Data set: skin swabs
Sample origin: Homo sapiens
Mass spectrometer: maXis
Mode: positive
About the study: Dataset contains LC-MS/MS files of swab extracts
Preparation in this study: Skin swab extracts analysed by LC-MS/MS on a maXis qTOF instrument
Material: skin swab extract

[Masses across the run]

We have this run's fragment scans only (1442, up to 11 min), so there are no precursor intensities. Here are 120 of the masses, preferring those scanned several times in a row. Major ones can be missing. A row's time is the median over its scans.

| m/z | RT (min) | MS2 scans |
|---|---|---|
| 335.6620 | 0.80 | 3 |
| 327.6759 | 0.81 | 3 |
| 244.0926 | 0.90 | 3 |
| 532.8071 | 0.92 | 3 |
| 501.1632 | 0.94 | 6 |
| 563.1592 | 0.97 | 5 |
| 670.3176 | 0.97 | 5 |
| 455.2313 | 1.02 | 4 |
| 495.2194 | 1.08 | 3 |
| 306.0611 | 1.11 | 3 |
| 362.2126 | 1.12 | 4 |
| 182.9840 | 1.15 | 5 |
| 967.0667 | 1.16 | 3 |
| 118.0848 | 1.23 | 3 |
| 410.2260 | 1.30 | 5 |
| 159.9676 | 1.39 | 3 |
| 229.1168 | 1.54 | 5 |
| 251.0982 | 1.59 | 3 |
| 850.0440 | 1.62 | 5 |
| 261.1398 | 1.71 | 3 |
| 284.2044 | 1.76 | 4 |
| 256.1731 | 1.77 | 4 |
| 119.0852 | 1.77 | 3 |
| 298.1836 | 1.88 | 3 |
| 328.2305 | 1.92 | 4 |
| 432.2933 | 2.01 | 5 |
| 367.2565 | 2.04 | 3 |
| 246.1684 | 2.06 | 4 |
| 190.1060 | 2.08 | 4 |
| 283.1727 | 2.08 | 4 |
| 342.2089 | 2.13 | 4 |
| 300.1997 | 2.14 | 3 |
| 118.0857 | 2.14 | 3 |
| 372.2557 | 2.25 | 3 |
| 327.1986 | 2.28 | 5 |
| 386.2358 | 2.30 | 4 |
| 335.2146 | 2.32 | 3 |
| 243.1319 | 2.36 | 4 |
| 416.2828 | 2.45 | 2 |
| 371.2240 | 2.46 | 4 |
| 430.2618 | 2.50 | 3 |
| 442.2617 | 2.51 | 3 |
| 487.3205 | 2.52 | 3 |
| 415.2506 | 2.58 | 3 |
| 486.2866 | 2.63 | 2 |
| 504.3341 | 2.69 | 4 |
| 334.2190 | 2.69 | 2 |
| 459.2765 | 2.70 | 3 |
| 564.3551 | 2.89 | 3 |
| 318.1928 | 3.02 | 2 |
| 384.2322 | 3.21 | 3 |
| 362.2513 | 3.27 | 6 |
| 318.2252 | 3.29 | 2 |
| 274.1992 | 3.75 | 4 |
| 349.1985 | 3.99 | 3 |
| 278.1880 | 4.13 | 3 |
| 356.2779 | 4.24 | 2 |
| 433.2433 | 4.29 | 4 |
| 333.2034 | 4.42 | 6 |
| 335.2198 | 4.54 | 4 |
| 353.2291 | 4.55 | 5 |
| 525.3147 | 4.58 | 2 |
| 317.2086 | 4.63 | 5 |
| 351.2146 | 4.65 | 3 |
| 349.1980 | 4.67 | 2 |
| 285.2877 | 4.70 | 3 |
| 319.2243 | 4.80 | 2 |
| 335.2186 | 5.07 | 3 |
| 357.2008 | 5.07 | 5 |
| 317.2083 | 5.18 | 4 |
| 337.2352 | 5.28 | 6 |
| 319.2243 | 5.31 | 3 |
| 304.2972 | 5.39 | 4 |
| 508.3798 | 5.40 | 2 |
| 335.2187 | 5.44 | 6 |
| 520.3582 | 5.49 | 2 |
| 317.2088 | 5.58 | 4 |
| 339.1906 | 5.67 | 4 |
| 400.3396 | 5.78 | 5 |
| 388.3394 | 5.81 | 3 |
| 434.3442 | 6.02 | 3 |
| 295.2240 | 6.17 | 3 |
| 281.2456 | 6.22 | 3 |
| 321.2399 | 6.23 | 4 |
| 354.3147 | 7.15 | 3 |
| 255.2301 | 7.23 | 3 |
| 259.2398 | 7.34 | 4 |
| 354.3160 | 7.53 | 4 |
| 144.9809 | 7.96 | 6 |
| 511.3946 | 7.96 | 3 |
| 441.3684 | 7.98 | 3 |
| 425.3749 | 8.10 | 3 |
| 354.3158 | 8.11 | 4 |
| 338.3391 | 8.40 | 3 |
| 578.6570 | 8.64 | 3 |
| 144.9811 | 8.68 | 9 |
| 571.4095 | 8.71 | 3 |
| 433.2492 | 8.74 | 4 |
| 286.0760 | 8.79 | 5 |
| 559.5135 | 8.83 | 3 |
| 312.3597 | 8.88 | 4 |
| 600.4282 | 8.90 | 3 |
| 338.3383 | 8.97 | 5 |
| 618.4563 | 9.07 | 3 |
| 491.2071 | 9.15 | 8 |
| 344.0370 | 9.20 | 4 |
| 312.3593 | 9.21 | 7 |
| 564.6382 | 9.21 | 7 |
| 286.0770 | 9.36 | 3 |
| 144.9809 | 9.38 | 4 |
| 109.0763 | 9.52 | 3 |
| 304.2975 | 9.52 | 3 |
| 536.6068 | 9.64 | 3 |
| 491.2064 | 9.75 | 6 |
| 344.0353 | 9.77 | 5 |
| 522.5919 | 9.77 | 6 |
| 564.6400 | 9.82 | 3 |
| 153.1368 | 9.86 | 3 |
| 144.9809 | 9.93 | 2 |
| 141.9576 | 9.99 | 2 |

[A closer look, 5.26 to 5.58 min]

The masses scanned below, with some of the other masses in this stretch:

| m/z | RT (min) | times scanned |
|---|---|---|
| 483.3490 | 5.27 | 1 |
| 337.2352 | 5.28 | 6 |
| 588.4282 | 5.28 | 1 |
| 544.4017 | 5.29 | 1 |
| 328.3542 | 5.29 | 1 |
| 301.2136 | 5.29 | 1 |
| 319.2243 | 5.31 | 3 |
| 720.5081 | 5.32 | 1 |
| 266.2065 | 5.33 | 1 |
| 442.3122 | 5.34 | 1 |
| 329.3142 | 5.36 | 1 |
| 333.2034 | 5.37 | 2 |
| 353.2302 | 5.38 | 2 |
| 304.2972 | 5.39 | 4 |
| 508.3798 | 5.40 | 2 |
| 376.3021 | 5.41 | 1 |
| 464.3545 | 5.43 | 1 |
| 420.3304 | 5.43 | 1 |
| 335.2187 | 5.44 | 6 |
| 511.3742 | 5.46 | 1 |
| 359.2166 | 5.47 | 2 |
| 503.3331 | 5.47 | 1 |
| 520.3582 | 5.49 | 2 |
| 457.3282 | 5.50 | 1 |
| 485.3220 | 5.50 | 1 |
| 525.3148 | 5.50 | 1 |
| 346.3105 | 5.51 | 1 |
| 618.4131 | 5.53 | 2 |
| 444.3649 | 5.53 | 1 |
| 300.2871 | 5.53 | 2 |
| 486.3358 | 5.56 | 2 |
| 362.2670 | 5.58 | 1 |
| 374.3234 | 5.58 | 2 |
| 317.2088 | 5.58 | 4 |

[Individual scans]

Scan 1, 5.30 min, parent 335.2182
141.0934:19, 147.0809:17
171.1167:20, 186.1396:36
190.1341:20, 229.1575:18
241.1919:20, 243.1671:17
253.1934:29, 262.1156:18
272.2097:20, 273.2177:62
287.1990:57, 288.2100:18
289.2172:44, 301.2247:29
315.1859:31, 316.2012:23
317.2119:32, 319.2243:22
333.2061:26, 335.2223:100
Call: Ion formula probably C20H31O4+. This scan alone may not settle the call. Estimated probability 0.84.
Peak assignments:
335.2223: C20H31O4+ precursor
317.2119: C20H29O3+ loss of H2O
289.2172: C19H29O2+ loss of CH2O2
287.1990: C19H27O2+ loss of CH4O2
273.2177: C19H29O+ loss of CH2O3
253.1934: C19H25+
241.1919: C18H25+ loss of C2H6O4
229.1575: C16H21O+
171.1167: C13H15+
147.0809: C10H11O+

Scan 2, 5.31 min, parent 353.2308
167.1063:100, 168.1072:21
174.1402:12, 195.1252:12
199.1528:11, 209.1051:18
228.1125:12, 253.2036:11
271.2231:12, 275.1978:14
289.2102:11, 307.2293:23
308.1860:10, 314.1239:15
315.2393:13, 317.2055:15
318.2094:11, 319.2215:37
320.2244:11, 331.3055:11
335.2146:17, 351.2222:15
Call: Ion formula probably C20H33O5+. Much of the strong signal is not assigned to this ion.

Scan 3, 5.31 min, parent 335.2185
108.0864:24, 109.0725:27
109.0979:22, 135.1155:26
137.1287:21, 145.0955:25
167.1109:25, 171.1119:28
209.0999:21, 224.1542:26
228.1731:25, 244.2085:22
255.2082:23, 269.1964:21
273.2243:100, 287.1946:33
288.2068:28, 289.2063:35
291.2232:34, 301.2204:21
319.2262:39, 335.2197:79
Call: Ion formula C20H31O4+; adduct and structure open. This scan alone may not settle the call. Much of the strong signal is not assigned to this ion.

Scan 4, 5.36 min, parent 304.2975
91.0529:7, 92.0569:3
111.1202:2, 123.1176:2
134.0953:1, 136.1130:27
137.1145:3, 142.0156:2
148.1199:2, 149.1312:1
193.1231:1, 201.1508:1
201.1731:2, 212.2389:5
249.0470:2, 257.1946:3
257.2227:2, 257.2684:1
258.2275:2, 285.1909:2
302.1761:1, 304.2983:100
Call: Ion formula probably C21H38N+. Estimated probability 0.69.
Peak assignments:
304.2983: C21H38N+ precursor
212.2389: C14H30N+ loss of C7H8
149.1312: C11H17+
136.1130: C9H14N+
134.0953: C9H12N+
123.1176: C9H15+
91.0529: C7H7+

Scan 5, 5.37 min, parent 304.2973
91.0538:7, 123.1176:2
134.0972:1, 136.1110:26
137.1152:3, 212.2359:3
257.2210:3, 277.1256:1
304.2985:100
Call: Ion formula probably C21H38N+. Estimated probability 0.69.
Structure candidates, most likely first:
Benzododecinium, CCCCCCCCCCCC[N+](C)(C)Cc1ccccc1 as [M]+: 0.07
N-(3-phenylpropyl)dodecan-1-amine, CCCCCCCCCCCCNCCCc1ccccc1 as [M+H]+: 0.04
not listed: 0.89
Peak assignments:
304.2985: C21H38N+ precursor
212.2359: C14H30N+ loss of C7H8
136.1110: C9H14N+
134.0972: C9H12N+
123.1176: C9H15+
91.0538: C7H7+

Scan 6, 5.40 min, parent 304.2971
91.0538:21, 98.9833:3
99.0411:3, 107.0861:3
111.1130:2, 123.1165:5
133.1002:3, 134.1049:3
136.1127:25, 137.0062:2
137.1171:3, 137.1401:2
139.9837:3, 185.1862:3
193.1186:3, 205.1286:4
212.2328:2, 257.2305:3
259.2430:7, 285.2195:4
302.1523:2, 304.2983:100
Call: Ion formula probably C21H38N+. This scan alone may not settle the call. Estimated probability 0.81.
Peak assignments:
304.2983: C21H38N+ precursor
259.2430: C19H31+ loss of C2H7N
136.1127: C9H14N+
133.1002: C10H13+
123.1165: C9H15+
107.0861: C8H11+
91.0538: C7H7+

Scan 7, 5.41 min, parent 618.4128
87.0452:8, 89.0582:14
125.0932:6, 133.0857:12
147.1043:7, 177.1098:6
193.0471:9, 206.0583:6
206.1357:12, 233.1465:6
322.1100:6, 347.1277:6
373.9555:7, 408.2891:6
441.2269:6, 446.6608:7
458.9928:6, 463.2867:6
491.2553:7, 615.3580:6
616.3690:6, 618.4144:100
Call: Ion formula probably C30H61NNaO10+. Another ion of the same compound would help confirm this.

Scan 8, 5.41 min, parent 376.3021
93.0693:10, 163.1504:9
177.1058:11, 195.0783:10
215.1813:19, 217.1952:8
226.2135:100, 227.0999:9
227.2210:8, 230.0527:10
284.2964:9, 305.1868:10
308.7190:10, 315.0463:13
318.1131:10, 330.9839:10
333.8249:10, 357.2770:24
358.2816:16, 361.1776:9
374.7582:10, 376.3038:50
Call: Ion formula probably C20H42NO5+. This scan alone may not settle the call.

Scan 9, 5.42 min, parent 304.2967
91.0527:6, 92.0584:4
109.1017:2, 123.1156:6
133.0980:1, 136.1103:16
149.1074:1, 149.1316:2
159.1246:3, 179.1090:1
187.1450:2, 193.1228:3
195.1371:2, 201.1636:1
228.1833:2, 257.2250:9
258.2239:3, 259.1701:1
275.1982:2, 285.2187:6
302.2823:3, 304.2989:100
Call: Ion formula probably C21H38N+. This scan alone may not settle the call.

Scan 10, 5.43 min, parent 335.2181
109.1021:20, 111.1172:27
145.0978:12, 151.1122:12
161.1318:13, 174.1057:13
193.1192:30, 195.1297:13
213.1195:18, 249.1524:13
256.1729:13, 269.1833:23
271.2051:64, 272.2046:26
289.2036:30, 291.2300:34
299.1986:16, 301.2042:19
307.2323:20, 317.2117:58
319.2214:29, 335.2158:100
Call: Mass differences fit 2 H2O to 299.1986, CO2 to 291.2300. Low-mass fragments fit 111.1172 C8H15+, 109.1021 C8H13+.

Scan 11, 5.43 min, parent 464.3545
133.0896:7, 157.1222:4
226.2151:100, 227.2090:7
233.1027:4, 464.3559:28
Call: [M+H]+ of C24H49NO7; probably CCCCCCCCCCCC(=O)NCCOCCOCCOCCOCCOCCO or a near isomer. This scan alone may not settle the call. Estimated probability 0.73.
Peak assignments:
464.3559: C24H50NO7+ precursor
233.1027: C10H17O6+
226.2151: C14H28NO+
157.1222: C9H17O2+

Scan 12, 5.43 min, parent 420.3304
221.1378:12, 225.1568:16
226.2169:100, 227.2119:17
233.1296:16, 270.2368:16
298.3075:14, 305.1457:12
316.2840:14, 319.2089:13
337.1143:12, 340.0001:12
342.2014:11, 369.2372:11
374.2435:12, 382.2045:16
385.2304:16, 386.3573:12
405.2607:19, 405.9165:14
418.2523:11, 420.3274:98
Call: Ion formula probably C22H46NO6+. This scan alone may not settle the call.

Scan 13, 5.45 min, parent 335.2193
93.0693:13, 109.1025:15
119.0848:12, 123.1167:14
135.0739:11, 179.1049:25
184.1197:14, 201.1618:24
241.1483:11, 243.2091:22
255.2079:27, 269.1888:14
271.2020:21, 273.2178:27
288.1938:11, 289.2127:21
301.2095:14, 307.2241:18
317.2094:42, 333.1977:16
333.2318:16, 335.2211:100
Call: Ion formula probably C20H31O4+. Estimated probability 0.67.
Peak assignments:
335.2211: C20H31O4+ precursor
317.2094: C20H29O3+ loss of H2O
307.2241: C19H31O3+ loss of CO
289.2127: C19H29O2+ loss of CH2O2
273.2178: C19H29O+ loss of CH2O3
271.2020: C19H27O+ loss of CH2O2 + H2O
269.1888: C19H25O+
255.2079: C19H27+ loss of CH4O4
243.2091: C18H27+ loss of C2H4O4
201.1618: C15H21+
179.1049: C11H15O2+
123.1167: C9H15+
119.0848: C9H11+
109.1025: C8H13+
93.0693: C7H9+

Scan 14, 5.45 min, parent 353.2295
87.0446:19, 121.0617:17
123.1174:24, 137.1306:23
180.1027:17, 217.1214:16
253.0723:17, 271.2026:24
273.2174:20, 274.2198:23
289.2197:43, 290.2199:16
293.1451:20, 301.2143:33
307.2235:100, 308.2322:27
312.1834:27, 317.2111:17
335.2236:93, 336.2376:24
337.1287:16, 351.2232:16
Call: Ion formula probably C20H33O5+. Much of the strong signal is not assigned to this ion.

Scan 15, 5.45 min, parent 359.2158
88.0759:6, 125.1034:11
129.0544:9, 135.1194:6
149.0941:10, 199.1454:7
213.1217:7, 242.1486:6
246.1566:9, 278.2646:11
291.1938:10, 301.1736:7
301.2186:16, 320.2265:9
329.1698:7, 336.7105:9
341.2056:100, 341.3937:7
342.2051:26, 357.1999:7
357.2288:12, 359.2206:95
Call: Likely formula C20H32O4 ([M+Na]+, ion C20H32NaO4+). This scan alone may not settle the call. Estimated probability 0.75.
Peak assignments:
359.2206: C20H32NaO4+ precursor
341.2056: C20H30NaO3+ loss of H2O
329.1698: C18H26NaO4+ loss of C2H6
301.2186: C20H29O2+
301.1736: C17H26NaO3+ loss of C3H6O
129.0544: C6H9O3+

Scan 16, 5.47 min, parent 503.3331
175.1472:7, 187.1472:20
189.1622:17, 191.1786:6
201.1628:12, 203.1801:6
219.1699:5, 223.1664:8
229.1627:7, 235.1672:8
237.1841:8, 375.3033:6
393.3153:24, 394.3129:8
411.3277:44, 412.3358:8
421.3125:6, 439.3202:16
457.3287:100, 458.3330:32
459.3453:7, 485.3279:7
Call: Likely formula C30H46O6 ([M+H]+, ion C30H47O6+). Estimated probability 0.86.
Structure candidates for C30H46O6 [M+H]+, most likely first:
CC1(C)CCC2(C(=O)O)CCC3(C)C(=CCC4C(C)(CC(=O)O)C(C(C)(C)C(=O)O)CCC43C)C2C1: 0.14
Medicagenic acid, CC1(C)CCC2(C(=O)O)CCC3(C)C(=CCC4C5(C)CC(O)C(O)C(C)(C(=O)O)C5CCC43C)C2C1: 0.08
C=C(C)C1CCC2(C(=O)O)CCC3(C)C(CCC4C(C)(CC(=O)O)C(C(C)(C)C(=O)O)CCC43C)C12: 0.04
not listed: 0.74
Peak assignments:
485.3279: C30H45O5+ loss of H2O
459.3453: C29H47O4+ loss of CO2
457.3287: C29H45O4+ loss of CH2O2
439.3202: C29H43O3+ loss of CH2O2 + H2O
421.3125: C29H41O2+
411.3277: C28H43O2+ loss of C2H4O4
393.3153: C28H41O+
375.3033: C28H39+
237.1841: C15H25O2+
235.1672: C15H23O2+
223.1664: C14H23O2+
203.1801: C15H23+
201.1628: C15H21+
191.1786: C14H23+
189.1622: C14H21+
187.1472: C14H19+
175.1472: C13H19+

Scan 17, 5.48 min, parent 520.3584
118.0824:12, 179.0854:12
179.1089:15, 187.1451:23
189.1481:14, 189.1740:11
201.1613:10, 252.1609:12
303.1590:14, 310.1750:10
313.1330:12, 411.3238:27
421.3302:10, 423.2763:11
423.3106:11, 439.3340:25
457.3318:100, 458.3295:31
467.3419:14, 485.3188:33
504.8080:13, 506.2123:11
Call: Elutes with scan 16, and the two masses fit one molecule, C30H46O6, as [M+H]+ there and [M+NH4]+ here. The ion is then C30H50NO6+.
Peak assignments:
458.3295: C28H44NO4+ loss of C2H6O2
457.3318: C29H45O4+ loss of CH5NO2
423.3106: C25H43O5+ loss of C5H7NO
421.3302: C26H45O4+ loss of C4H5NO2
411.3238: C28H43O2+
303.1590: C18H23O4+
252.1609: C14H22NO3+
201.1613: C15H21+
189.1481: C10H21O3+
179.0854: C14H11+

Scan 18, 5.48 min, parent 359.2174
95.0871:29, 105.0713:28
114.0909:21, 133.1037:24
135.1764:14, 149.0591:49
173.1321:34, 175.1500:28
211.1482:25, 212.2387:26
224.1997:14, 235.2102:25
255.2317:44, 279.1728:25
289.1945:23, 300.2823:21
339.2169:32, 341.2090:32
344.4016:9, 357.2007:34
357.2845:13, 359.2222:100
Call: Ion formula C20H32NaO4+; adduct and structure open. This scan alone may not settle the call.

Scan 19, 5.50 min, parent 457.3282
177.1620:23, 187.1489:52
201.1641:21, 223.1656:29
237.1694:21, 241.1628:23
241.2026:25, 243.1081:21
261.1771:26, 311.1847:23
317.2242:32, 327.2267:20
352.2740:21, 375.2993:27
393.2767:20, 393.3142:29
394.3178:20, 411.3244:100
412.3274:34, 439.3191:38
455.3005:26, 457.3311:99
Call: Ion formula C29H45O4+; adduct and structure open. This scan alone may not settle the call.

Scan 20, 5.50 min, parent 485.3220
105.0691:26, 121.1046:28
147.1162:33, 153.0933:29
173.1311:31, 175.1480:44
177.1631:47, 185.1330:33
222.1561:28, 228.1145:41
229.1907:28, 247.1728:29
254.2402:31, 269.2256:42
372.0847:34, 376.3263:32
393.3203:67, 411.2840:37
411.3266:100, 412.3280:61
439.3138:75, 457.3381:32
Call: Ion formula C30H45O5+; adduct and structure open. This scan alone may not settle the call. Much of the strong signal is not assigned to this ion.

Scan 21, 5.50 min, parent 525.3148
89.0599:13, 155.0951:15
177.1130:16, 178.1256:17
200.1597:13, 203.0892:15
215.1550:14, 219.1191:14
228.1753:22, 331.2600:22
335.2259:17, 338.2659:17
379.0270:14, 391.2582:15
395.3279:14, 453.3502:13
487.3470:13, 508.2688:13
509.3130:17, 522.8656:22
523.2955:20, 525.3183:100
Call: Comes out with scan 16, and the two masses fit one molecule, C30H46O6, as [M+H]+ there and [M+Na]+ here. The ion is then C30H46NaO6+.

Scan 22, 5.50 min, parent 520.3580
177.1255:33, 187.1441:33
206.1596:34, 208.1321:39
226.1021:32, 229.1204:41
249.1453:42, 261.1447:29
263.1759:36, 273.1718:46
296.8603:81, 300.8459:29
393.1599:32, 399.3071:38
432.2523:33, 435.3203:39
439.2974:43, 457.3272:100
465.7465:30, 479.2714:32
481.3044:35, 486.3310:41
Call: Elutes with scan 16, and the two masses fit one molecule, C30H46O6, as [M+H]+ there and [M+NH4]+ here. The ion is then C30H50NO6+.

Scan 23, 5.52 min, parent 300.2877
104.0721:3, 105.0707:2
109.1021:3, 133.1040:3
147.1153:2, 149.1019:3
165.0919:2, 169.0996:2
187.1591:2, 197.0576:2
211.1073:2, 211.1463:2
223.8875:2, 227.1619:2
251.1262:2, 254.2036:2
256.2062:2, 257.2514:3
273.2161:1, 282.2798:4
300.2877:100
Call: Ion formula probably C18H38NO2+.

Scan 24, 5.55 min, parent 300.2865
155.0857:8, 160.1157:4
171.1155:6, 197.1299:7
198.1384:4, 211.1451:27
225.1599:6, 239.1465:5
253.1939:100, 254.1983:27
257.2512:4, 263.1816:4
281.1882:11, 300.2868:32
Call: Ion formula probably C18H38NO2+. This scan alone may not settle the call. Much of the strong signal is not assigned to this ion.

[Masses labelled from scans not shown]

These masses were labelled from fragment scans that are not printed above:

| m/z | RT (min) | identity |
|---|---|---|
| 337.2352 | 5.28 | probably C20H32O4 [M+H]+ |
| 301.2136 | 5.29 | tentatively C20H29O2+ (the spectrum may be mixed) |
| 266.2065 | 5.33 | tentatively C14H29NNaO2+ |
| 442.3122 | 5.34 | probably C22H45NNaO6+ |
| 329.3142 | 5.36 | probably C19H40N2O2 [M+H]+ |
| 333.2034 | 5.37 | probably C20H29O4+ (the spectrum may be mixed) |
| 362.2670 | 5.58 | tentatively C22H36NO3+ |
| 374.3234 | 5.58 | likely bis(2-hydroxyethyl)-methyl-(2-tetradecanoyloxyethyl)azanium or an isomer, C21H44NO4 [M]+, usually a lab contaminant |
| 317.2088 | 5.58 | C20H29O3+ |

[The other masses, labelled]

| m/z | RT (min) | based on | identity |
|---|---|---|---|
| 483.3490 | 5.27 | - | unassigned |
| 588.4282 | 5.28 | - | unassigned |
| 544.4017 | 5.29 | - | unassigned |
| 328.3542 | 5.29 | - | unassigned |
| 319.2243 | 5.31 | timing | probably [M+H-H2O]+ of the molecule that gives 337.2352 (C20H32O4) |
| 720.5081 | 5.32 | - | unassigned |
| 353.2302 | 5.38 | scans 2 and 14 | tentatively C20H33O5+ (the spectrum may be mixed) |
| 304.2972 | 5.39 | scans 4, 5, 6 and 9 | tentatively C21H38N+ |
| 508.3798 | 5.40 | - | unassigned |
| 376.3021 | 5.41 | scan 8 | tentatively C20H42NO5+ |
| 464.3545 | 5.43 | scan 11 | likely CCCCCCCCCCCC(=O)NCCOCCOCCOCCOCCOCCO or an isomer, C24H49NO7 [M+H]+, usually a lab contaminant |
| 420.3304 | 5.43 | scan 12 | tentatively C22H46NO6+ |
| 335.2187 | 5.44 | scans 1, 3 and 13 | tentatively C20H31O4+ |
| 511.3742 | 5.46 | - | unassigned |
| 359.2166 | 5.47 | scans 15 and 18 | probably C20H32O4 [M+Na]+ |
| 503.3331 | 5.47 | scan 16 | probably C30H46O6 [M+H]+ |
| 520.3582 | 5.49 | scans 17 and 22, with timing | probably [M+NH4]+ of the molecule that gives 503.3331 (C30H46O6) |
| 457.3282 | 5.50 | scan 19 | probably C29H45O4+ |
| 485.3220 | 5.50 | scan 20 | probably C30H45O5+ (the spectrum may be mixed) |
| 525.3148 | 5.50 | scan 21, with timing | probably [M+Na]+ of the molecule that gives 503.3331 (C30H46O6) |
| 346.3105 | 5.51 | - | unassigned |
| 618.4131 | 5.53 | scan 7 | tentatively C30H61NNaO10+ |
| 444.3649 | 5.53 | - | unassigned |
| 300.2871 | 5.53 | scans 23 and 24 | tentatively C18H38NO2+ |
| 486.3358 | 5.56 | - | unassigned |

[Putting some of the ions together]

- At 5.28 min, 2 masses probably come from one molecule, C20H32O4: 337.2352 [M+H]+ and 319.2243 [M+H-H2O]+.
- At 5.47 min, 3 masses probably come from one molecule, C30H46O6: 503.3331 [M+H]+, 525.3148 [M+Na]+ and 520.3582 [M+NH4]+.